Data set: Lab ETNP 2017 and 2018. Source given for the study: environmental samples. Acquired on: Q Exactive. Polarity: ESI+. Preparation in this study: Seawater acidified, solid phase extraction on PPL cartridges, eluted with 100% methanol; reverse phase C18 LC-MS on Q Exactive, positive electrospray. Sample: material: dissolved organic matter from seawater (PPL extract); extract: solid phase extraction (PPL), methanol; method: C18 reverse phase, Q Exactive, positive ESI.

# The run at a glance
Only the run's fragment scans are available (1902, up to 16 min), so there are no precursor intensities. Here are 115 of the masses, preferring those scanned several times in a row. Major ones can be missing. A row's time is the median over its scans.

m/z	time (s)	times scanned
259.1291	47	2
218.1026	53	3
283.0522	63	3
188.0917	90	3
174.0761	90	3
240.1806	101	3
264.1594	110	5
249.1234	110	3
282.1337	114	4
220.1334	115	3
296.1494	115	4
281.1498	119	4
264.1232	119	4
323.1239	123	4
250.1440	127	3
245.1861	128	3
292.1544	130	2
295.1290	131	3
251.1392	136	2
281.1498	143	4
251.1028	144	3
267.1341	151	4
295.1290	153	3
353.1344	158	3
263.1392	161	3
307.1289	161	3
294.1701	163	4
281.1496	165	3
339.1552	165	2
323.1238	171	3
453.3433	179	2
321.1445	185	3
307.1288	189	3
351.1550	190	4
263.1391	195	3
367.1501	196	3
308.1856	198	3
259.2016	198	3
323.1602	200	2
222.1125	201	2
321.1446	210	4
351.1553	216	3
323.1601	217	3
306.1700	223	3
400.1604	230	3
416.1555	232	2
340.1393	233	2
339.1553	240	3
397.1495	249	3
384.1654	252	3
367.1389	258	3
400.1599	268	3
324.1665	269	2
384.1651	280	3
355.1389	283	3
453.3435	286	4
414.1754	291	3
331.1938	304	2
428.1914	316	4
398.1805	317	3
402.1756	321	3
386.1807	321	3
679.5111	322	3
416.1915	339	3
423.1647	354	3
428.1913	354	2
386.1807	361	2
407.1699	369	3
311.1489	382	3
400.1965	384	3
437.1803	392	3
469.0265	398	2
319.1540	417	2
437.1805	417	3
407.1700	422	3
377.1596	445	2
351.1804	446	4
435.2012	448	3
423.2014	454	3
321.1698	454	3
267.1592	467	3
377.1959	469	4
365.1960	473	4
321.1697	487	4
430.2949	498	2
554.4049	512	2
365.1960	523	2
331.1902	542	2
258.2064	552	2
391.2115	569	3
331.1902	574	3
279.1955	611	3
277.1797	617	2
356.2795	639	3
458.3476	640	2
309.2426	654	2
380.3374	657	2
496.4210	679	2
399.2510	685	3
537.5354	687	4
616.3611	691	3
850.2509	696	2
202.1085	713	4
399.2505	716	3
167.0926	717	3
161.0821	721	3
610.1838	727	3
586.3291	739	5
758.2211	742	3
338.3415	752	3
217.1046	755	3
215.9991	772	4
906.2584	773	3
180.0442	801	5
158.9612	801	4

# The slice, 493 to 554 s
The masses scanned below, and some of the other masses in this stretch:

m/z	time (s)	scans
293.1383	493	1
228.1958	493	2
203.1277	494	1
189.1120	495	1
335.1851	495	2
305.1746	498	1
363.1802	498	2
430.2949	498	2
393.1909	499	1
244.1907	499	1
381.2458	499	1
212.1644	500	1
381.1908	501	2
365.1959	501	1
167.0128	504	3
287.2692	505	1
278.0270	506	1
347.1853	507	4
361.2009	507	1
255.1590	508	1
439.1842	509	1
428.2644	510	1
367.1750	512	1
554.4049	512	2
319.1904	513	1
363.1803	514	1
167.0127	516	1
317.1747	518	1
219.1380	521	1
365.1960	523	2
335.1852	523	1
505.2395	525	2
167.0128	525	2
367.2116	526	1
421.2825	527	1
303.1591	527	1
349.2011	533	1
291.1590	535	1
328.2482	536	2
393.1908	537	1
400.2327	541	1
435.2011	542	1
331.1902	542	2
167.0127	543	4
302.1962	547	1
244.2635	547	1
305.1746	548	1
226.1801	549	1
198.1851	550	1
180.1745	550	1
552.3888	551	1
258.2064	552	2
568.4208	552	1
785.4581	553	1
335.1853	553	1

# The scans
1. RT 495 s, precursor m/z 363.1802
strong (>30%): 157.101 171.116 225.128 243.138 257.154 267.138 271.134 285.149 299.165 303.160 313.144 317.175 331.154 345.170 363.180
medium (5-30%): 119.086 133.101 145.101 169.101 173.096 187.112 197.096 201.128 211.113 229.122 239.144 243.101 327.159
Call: C20H27O6+; most likely C20H26O6 as [M+H]+. No structure assigned.
Peak formulas, by exact mass: 119.086 = C9H11+; 133.101 = C10H13+; 145.101 = C11H13+; 157.101 = C12H13+; 169.101 = C13H13+; 171.116 = C13H15+; 173.096 = C12H13O+; 187.112 = C13H15O+; 197.096 = C14H13O+; 201.128 = C14H17O+; 225.128 = C16H17O+; 229.122 = C15H17O2+; 239.144 = C17H19O+; 243.101 = C15H15O3+; 243.138 = C16H19O2+; 257.154 = C17H21O2+; 267.138 = C18H19O2+; 285.149 = C18H21O3+ (C2H6O3 lost); 299.165 = C19H23O3+ (CH2O2 + H2O lost); 303.160 = C18H23O4+ (C2H4O2 lost); 313.144 = C19H21O4+; 317.175 = C19H25O4+ (CH2O2 lost); 327.159 = C20H23O4+ (2 H2O lost); 331.154 = C19H23O5+ (CH4O lost); 345.170 = C20H25O5+ (H2O lost); 363.180 = C20H27O6+ (precursor)

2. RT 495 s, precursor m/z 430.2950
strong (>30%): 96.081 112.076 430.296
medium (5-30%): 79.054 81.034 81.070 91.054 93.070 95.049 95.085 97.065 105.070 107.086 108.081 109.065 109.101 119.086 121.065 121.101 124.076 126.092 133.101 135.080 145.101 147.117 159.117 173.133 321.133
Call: The ion is C26H40NO4+.
Peak formulas, by exact mass: 79.054 = C6H7+; 81.034 = C5H5O+; 81.070 = C6H9+; 91.054 = C7H7+; 93.070 = C7H9+; 95.049 = C6H7O+; 95.085 = C7H11+; 96.081 = C6H10N+; 97.065 = C6H9O+; 105.070 = C8H9+; 107.086 = C8H11+; 108.081 = C7H10N+; 109.065 = C7H9O+; 109.101 = C8H13+; 112.076 = C6H10NO+; 119.086 = C9H11+; 121.065 = C8H9O+; 121.101 = C9H13+; 124.076 = C7H10NO+; 126.092 = C7H12NO+; 133.101 = C10H13+; 135.080 = C9H11O+; 145.101 = C11H13+; 147.117 = C11H15+; 159.117 = C12H15+; 173.133 = C13H17+; 430.296 = C26H40NO4+ (precursor)

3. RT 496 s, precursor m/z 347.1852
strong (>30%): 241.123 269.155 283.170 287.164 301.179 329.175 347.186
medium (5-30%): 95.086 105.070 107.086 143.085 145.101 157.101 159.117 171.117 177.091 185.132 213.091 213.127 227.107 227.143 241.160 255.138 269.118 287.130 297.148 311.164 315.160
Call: The ion is C20H27O5+.
Peak formulas, by exact mass: 95.086 = C7H11+; 105.070 = C8H9+; 107.086 = C8H11+; 143.085 = C11H11+; 145.101 = C11H13+; 157.101 = C12H13+; 159.117 = C12H15+; 171.117 = C13H15+; 177.091 = C11H13O2+; 185.132 = C14H17+; 213.091 = C14H13O2+; 213.127 = C15H17O+; 227.107 = C15H15O2+; 227.143 = C16H19O+; 241.123 = C16H17O2+; 255.138 = C17H19O2+ (C3H8O3 lost); 269.118 = C17H17O3+; 283.170 = C19H23O2+ (CH2O2 + H2O lost); 287.164 = C18H23O3+ (C2H4O2 lost); 297.148 = C19H21O3+; 301.179 = C19H25O3+ (CH2O2 lost); 311.164 = C20H23O3+ (2 H2O lost); 315.160 = C19H23O4+ (CH4O lost); 329.175 = C20H25O4+ (H2O lost); 347.186 = C20H27O5+ (precursor)

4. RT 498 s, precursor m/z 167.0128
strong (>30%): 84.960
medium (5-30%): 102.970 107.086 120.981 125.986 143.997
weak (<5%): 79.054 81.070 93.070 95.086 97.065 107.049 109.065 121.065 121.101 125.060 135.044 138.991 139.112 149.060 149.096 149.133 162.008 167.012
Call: Likely inorganic or metal-containing ion.

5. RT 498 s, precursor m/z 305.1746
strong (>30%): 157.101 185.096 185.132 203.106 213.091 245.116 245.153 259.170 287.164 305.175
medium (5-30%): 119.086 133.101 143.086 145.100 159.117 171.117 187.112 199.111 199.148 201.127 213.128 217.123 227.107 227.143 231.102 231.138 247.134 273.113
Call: The ion is C18H25O4+.
Peak formulas, by exact mass: 119.086 = C9H11+; 133.101 = C10H13+; 143.086 = C11H11+; 145.100 = C11H13+; 157.101 = C12H13+; 159.117 = C12H15+; 171.117 = C13H15+; 185.096 = C13H13O+; 185.132 = C14H17+; 187.112 = C13H15O+; 199.111 = C14H15O+; 199.148 = C15H19+; 201.127 = C14H17O+; 203.106 = C13H15O2+; 213.128 = C15H17O+ (C3H8O3 lost); 217.123 = C14H17O2+ (C4H8O2 lost); 227.107 = C15H15O2+; 227.143 = C16H19O+ (C2H6O3 lost); 231.102 = C14H15O3+ (C4H10O lost); 231.138 = C15H19O2+ (C3H6O2 lost); 245.153 = C16H21O2+ (C2H4O2 lost); 247.134 = C15H19O3+ (C3H6O lost); 259.170 = C17H23O2+ (CH2O2 lost); 287.164 = C18H23O3+ (H2O lost); 305.175 = C18H25O4+ (precursor)

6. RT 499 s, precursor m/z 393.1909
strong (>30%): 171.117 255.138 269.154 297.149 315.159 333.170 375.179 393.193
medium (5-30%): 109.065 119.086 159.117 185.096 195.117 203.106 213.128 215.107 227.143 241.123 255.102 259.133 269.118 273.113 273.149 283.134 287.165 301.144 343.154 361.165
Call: C21H29O7+; most likely C21H28O7 as [M+H]+. No structure assigned.
Peak formulas, by exact mass: 109.065 = C7H9O+; 119.086 = C9H11+; 159.117 = C12H15+; 171.117 = C13H15+; 185.096 = C13H13O+; 195.117 = C15H15+; 203.106 = C13H15O2+; 213.128 = C15H17O+; 215.107 = C14H15O2+; 227.143 = C16H19O+; 241.123 = C16H17O2+; 255.138 = C17H19O2+; 259.133 = C16H19O3+; 269.154 = C18H21O2+; 273.113 = C16H17O4+; 273.149 = C17H21O3+; 283.134 = C18H19O3+; 287.165 = C18H23O3+; 297.149 = C19H21O3+; 301.144 = C18H21O4+ (C3H8O3 lost); 315.159 = C19H23O4+ (C2H6O3 lost); 333.170 = C19H25O5+ (C2H4O2 lost); 343.154 = C20H23O5+; 361.165 = C20H25O6+ (CH4O lost); 393.193 = C21H29O7+ (precursor)

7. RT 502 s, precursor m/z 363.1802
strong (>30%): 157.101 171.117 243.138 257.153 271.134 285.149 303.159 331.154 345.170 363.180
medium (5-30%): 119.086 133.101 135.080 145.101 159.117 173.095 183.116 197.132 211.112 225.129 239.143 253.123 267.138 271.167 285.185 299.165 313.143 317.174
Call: The ion is C20H27O6+.
Peak formulas, by exact mass: 119.086 = C9H11+; 133.101 = C10H13+; 135.080 = C9H11O+; 145.101 = C11H13+; 157.101 = C12H13+; 159.117 = C12H15+; 171.117 = C13H15+; 183.116 = C14H15+; 197.132 = C15H17+; 211.112 = C15H15O+; 239.143 = C17H19O+; 243.138 = C16H19O2+; 253.123 = C17H17O2+; 257.153 = C17H21O2+; 267.138 = C18H19O2+; 271.134 = C17H19O3+ (C3H8O3 lost); 285.149 = C18H21O3+ (C2H6O3 lost); 285.185 = C19H25O2+ (CH2O4 lost); 299.165 = C19H23O3+ (CH2O2 + H2O lost); 303.159 = C18H23O4+ (C2H4O2 lost); 313.143 = C19H21O4+; 317.174 = C19H25O4+ (CH2O2 lost); 331.154 = C19H23O5+ (CH4O lost); 345.170 = C20H25O5+ (H2O lost); 363.180 = C20H27O6+ (precursor)

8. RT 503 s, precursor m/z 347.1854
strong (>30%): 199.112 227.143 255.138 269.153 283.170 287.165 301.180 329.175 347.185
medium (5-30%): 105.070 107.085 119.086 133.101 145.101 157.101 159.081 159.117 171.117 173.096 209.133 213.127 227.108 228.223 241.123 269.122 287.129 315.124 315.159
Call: The ion is C20H27O5+.
Peak formulas, by exact mass: 105.070 = C8H9+; 107.085 = C8H11+; 119.086 = C9H11+; 133.101 = C10H13+; 145.101 = C11H13+; 157.101 = C12H13+; 159.081 = C11H11O+; 159.117 = C12H15+; 171.117 = C13H15+; 173.096 = C12H13O+; 199.112 = C14H15O+; 209.133 = C16H17+; 213.127 = C15H17O+; 227.143 = C16H19O+; 241.123 = C16H17O2+; 255.138 = C17H19O2+ (C3H8O3 lost); 269.153 = C18H21O2+ (C2H6O3 lost); 283.170 = C19H23O2+ (CH2O2 + H2O lost); 287.165 = C18H23O3+ (C2H4O2 lost); 301.180 = C19H25O3+ (CH2O2 lost); 315.159 = C19H23O4+ (CH4O lost); 329.175 = C20H25O4+ (H2O lost); 347.185 = C20H27O5+ (precursor)

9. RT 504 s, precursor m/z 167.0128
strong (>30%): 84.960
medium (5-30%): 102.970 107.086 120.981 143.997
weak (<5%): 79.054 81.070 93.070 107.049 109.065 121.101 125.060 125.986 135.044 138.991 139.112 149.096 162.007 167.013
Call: Likely inorganic or metal-containing ion.

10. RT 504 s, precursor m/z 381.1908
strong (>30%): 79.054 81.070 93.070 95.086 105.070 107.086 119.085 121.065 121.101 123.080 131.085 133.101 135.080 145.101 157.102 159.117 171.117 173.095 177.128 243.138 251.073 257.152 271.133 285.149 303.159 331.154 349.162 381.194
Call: C20H29O7+; most likely C20H28O7 as [M+H]+. No structure assigned.
Peak formulas, by exact mass: 79.054 = C6H7+; 81.070 = C6H9+; 93.070 = C7H9+; 95.086 = C7H11+; 105.070 = C8H9+; 107.086 = C8H11+; 119.085 = C9H11+; 121.065 = C8H9O+; 121.101 = C9H13+; 123.080 = C8H11O+; 131.085 = C10H11+; 133.101 = C10H13+; 135.080 = C9H11O+; 145.101 = C11H13+; 157.102 = C12H13+; 159.117 = C12H15+; 171.117 = C13H15+; 173.095 = C12H13O+; 177.128 = C12H17O+; 243.138 = C16H19O2+; 271.133 = C17H19O3+; 285.149 = C18H21O3+; 303.159 = C18H23O4+ (C2H6O3 lost); 331.154 = C19H23O5+; 381.194 = C20H29O7+ (precursor)

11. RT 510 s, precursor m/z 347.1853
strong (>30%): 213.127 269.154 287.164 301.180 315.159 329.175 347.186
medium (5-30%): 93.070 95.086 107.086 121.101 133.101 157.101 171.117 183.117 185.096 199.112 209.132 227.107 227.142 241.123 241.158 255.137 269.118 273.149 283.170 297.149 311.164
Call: The ion is C20H27O5+.
Peak formulas, by exact mass: 93.070 = C7H9+; 95.086 = C7H11+; 107.086 = C8H11+; 121.101 = C9H13+; 133.101 = C10H13+; 157.101 = C12H13+; 171.117 = C13H15+; 183.117 = C14H15+; 185.096 = C13H13O+; 199.112 = C14H15O+; 209.132 = C16H17+; 213.127 = C15H17O+; 227.107 = C15H15O2+; 241.123 = C16H17O2+; 241.158 = C17H21O+; 255.137 = C17H19O2+ (C3H8O3 lost); 269.118 = C17H17O3+; 269.154 = C18H21O2+ (C2H6O3 lost); 273.149 = C17H21O3+ (C3H6O2 lost); 287.164 = C18H23O3+ (C2H4O2 lost); 297.149 = C19H21O3+; 301.180 = C19H25O3+ (CH2O2 lost); 311.164 = C20H23O3+ (2 H2O lost); 315.159 = C19H23O4+ (CH4O lost); 329.175 = C20H25O4+ (H2O lost); 347.186 = C20H27O5+ (precursor)

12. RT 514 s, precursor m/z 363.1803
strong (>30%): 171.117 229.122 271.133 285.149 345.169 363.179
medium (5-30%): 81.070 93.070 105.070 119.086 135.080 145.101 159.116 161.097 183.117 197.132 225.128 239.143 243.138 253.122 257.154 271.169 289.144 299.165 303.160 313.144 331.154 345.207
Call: C20H27O6+; most likely C20H26O6 as [M+H]+. No structure assigned.
Peak formulas, by exact mass: 81.070 = C6H9+; 93.070 = C7H9+; 105.070 = C8H9+; 119.086 = C9H11+; 135.080 = C9H11O+; 145.101 = C11H13+; 159.116 = C12H15+; 161.097 = C11H13O+; 171.117 = C13H15+; 183.117 = C14H15+; 197.132 = C15H17+; 225.128 = C16H17O+; 229.122 = C15H17O2+; 239.143 = C17H19O+; 243.138 = C16H19O2+; 253.122 = C17H17O2+; 257.154 = C17H21O2+; 271.133 = C17H19O3+ (C3H8O3 lost); 271.169 = C18H23O2+ (C2H4O4 lost); 285.149 = C18H21O3+ (C2H6O3 lost); 289.144 = C17H21O4+ (C3H6O2 lost); 299.165 = C19H23O3+ (CH2O2 + H2O lost); 303.160 = C18H23O4+ (C2H4O2 lost); 313.144 = C19H21O4+; 331.154 = C19H23O5+ (CH4O lost); 345.169 = C20H25O5+ (H2O lost); 363.179 = C20H27O6+ (precursor)
Chance of each structure for C20H26O6 [M+H]+: COC1CC2(C)C(=O)OC3C(O)c4c(cc(=O)oc4C(C)C)C(C)(C1)C32, p=6%; Scabrolide C, C=C(C)C1CC(=O)CC2OC(C)(CC2=O)CC2C=C(C(=O)O2)C(OC)C1, p=5%; COC1=C(C)C2CC(=O)OC3CC4CCC(O)C(=O)C4(C)C(C1=O)C32C, p=4%; C=C1CC23CC1CCC2C1(CCC(=O)O)OC(=O)C(C)C1C3C(=O)OC, p=3%; something else, p=82%

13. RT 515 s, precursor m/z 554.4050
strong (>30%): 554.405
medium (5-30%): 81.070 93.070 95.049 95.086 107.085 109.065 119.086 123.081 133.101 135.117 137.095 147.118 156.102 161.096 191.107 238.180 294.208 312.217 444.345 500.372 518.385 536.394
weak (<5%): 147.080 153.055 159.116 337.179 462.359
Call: The ion is C31H56NO7+.
Peak formulas, by exact mass: 81.070 = C6H9+; 93.070 = C7H9+; 95.049 = C6H7O+; 95.086 = C7H11+; 107.085 = C8H11+; 109.065 = C7H9O+; 119.086 = C9H11+; 123.081 = C8H11O+; 133.101 = C10H13+; 135.117 = C10H15+; 137.095 = C9H13O+; 147.080 = C10H11O+; 147.118 = C11H15+; 153.055 = C8H9O3+; 156.102 = C8H14NO2+; 159.116 = C12H15+; 161.096 = C11H13O+; 191.107 = C12H15O2+; 238.180 = C14H24NO2+; 312.217 = C17H30NO4+; 518.385 = C31H52NO5+ (2 H2O lost); 536.394 = C31H54NO6+ (H2O lost); 554.405 = C31H56NO7+ (precursor)

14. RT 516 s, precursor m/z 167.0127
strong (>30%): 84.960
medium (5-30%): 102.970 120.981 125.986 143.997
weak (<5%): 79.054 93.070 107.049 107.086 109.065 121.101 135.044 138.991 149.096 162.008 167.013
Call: Likely inorganic or metal-containing ion.

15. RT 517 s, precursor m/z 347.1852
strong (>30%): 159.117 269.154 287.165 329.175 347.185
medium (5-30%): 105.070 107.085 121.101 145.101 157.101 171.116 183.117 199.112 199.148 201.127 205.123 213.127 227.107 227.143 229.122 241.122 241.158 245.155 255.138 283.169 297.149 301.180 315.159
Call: The ion is C20H27O5+.
Peak formulas, by exact mass: 105.070 = C8H9+; 107.085 = C8H11+; 121.101 = C9H13+; 145.101 = C11H13+; 157.101 = C12H13+; 159.117 = C12H15+; 171.116 = C13H15+; 183.117 = C14H15+; 199.112 = C14H15O+; 199.148 = C15H19+; 201.127 = C14H17O+; 205.123 = C13H17O2+; 213.127 = C15H17O+; 227.107 = C15H15O2+; 227.143 = C16H19O+; 229.122 = C15H17O2+; 241.122 = C16H17O2+; 241.158 = C17H21O+; 245.155 = C16H21O2+; 255.138 = C17H19O2+ (C3H8O3 lost); 269.154 = C18H21O2+ (C2H6O3 lost); 283.169 = C19H23O2+ (CH2O2 + H2O lost); 287.165 = C18H23O3+ (C2H4O2 lost); 297.149 = C19H21O3+; 301.180 = C19H25O3+ (CH2O2 lost); 315.159 = C19H23O4+ (CH4O lost); 329.175 = C20H25O4+ (H2O lost); 347.185 = C20H27O5+ (precursor)

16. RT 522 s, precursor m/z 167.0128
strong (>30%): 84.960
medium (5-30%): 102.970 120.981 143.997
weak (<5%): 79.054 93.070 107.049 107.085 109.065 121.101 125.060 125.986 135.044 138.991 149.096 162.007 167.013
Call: Likely inorganic or metal-containing ion.

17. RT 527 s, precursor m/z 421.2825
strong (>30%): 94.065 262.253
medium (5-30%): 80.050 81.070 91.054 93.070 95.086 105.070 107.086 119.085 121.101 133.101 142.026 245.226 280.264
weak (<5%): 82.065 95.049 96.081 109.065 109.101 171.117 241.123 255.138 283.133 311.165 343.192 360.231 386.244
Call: C20H42N2O5P+; most likely C20H41N2O5P as [M+H]+. No structure assigned. Class: Organic phosphoric acids and derivatives. A better scan would help confirm this.
Peak formulas, by exact mass: 80.050 = C5H6N+; 81.070 = C6H9+; 91.054 = C7H7+; 93.070 = C7H9+; 94.065 = C6H8N+; 95.049 = C6H7O+; 95.086 = C7H11+; 105.070 = C8H9+; 107.086 = C8H11+; 109.101 = C8H13+; 119.085 = C9H11+; 121.101 = C9H13+; 133.101 = C10H13+; 142.026 = C2H9NO4P+; 245.226 = C18H29+; 262.253 = C18H32N+; 280.264 = C18H34NO+
Chance of each structure for C20H41N2O5P [M+H]+: CCCCCCCCCC=CCCC=CC(O)C(N)COP(=O)(O)OCCN (in silico), p=14%; something else, p=86%

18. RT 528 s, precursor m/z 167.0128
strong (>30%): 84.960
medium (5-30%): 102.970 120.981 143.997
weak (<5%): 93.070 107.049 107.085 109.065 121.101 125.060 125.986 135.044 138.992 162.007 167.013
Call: Likely inorganic or metal-containing ion.

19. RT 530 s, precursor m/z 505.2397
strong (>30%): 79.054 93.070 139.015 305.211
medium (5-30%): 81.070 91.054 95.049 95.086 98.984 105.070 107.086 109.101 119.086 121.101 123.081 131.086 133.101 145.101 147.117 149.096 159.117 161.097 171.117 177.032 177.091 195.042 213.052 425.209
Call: By mass alone: 171.117 C13H15+, 149.096 C10H13O+, 147.117 C11H15+, 145.101 C11H13+, 133.101 C10H13+, 131.086 C10H11+, 123.081 C8H11O+, 121.101 C9H13+, 119.086 C9H11+, 109.101 C8H13+, 107.086 C8H11+, 105.070 C8H9+, 95.086 C7H11+, 95.049 C6H7O+, 93.070 C7H9+, 91.054 C7H7+, 81.070 C6H9+, 79.054 C6H7+. Possible markers: 91.054 (benzyl or tropylium).

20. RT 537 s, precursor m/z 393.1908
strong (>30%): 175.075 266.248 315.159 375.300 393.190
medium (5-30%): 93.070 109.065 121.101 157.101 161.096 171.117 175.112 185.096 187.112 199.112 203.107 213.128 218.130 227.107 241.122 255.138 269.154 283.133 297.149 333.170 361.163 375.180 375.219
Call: C21H29O7+; most likely C21H28O7 as [M+H]+. No structure assigned.
Peak formulas, by exact mass: 93.070 = C7H9+; 109.065 = C7H9O+; 121.101 = C9H13+; 157.101 = C12H13+; 161.096 = C11H13O+; 171.117 = C13H15+; 175.075 = C11H11O2+; 175.112 = C12H15O+; 185.096 = C13H13O+; 187.112 = C13H15O+; 199.112 = C14H15O+; 203.107 = C13H15O2+; 213.128 = C15H17O+; 218.130 = C14H18O2+•; 227.107 = C15H15O2+; 241.122 = C16H17O2+; 255.138 = C17H19O2+; 269.154 = C18H21O2+; 283.133 = C18H19O3+; 297.149 = C19H21O3+; 315.159 = C19H23O4+ (C2H6O3 lost); 333.170 = C19H25O5+ (C2H4O2 lost); 375.180 = C21H27O6+ (H2O lost); 393.190 = C21H29O7+ (precursor)

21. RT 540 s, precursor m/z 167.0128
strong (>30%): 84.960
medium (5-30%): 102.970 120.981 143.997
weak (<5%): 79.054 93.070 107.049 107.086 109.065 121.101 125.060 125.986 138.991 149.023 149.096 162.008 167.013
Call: Likely inorganic or metal-containing ion.

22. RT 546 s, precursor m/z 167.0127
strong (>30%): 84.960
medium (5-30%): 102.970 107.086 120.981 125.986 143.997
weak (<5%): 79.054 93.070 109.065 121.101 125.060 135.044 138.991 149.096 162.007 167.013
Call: Likely inorganic or metal-containing ion.

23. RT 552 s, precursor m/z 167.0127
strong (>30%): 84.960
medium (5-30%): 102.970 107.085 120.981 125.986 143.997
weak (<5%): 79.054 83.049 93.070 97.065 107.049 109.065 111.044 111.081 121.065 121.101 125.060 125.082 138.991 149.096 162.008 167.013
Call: Likely inorganic or metal-containing ion.

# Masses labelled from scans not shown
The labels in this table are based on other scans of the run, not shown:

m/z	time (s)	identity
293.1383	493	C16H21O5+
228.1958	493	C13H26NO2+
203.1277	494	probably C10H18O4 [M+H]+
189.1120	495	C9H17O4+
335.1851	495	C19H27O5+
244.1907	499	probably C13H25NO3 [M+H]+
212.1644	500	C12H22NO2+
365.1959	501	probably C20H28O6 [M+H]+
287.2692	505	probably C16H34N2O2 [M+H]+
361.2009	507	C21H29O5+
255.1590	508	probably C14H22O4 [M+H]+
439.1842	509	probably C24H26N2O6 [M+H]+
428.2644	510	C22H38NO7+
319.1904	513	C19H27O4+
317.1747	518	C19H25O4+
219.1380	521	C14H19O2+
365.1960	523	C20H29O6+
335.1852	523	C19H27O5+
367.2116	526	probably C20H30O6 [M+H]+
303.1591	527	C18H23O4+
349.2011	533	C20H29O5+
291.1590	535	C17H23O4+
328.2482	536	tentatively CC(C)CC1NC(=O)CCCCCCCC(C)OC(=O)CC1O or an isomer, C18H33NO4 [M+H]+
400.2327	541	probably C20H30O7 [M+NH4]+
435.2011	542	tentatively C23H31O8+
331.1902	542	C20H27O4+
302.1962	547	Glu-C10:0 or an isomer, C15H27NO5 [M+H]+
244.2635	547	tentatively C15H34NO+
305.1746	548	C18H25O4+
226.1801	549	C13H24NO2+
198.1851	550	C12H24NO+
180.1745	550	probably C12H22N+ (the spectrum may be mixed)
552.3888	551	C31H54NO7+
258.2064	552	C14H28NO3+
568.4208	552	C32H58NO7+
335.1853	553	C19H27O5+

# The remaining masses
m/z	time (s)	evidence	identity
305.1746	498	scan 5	C18H25O4+
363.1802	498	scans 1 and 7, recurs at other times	probably C20H26O6 [M+H]+ (perhaps background, or a peak's tail)
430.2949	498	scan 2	C26H40NO4+
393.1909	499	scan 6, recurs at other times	probably C21H28O7 [M+H]+ (perhaps background, or a peak's tail)
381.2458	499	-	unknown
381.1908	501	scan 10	probably C20H28O7 [M+H]+
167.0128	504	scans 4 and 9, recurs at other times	probably an inorganic or metal-containing ion (perhaps background, or a peak's tail)
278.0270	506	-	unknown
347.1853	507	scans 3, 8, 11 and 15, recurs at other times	C20H27O5+ (perhaps background, or a peak's tail)
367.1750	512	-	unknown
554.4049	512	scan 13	C31H56NO7+
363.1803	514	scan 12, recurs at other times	probably C20H26O6 [M+H]+ (perhaps background, or a peak's tail)
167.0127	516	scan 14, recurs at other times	probably an inorganic or metal-containing ion (perhaps background, or a peak's tail)
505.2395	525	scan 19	unknown
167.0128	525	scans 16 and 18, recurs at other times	probably an inorganic or metal-containing ion (perhaps background, or a peak's tail)
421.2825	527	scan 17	probably C20H41N2O5P [M+H]+
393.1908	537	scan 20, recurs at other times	probably C21H28O7 [M+H]+ (perhaps background, or a peak's tail)
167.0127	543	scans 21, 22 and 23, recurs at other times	probably an inorganic or metal-containing ion (perhaps background, or a peak's tail)
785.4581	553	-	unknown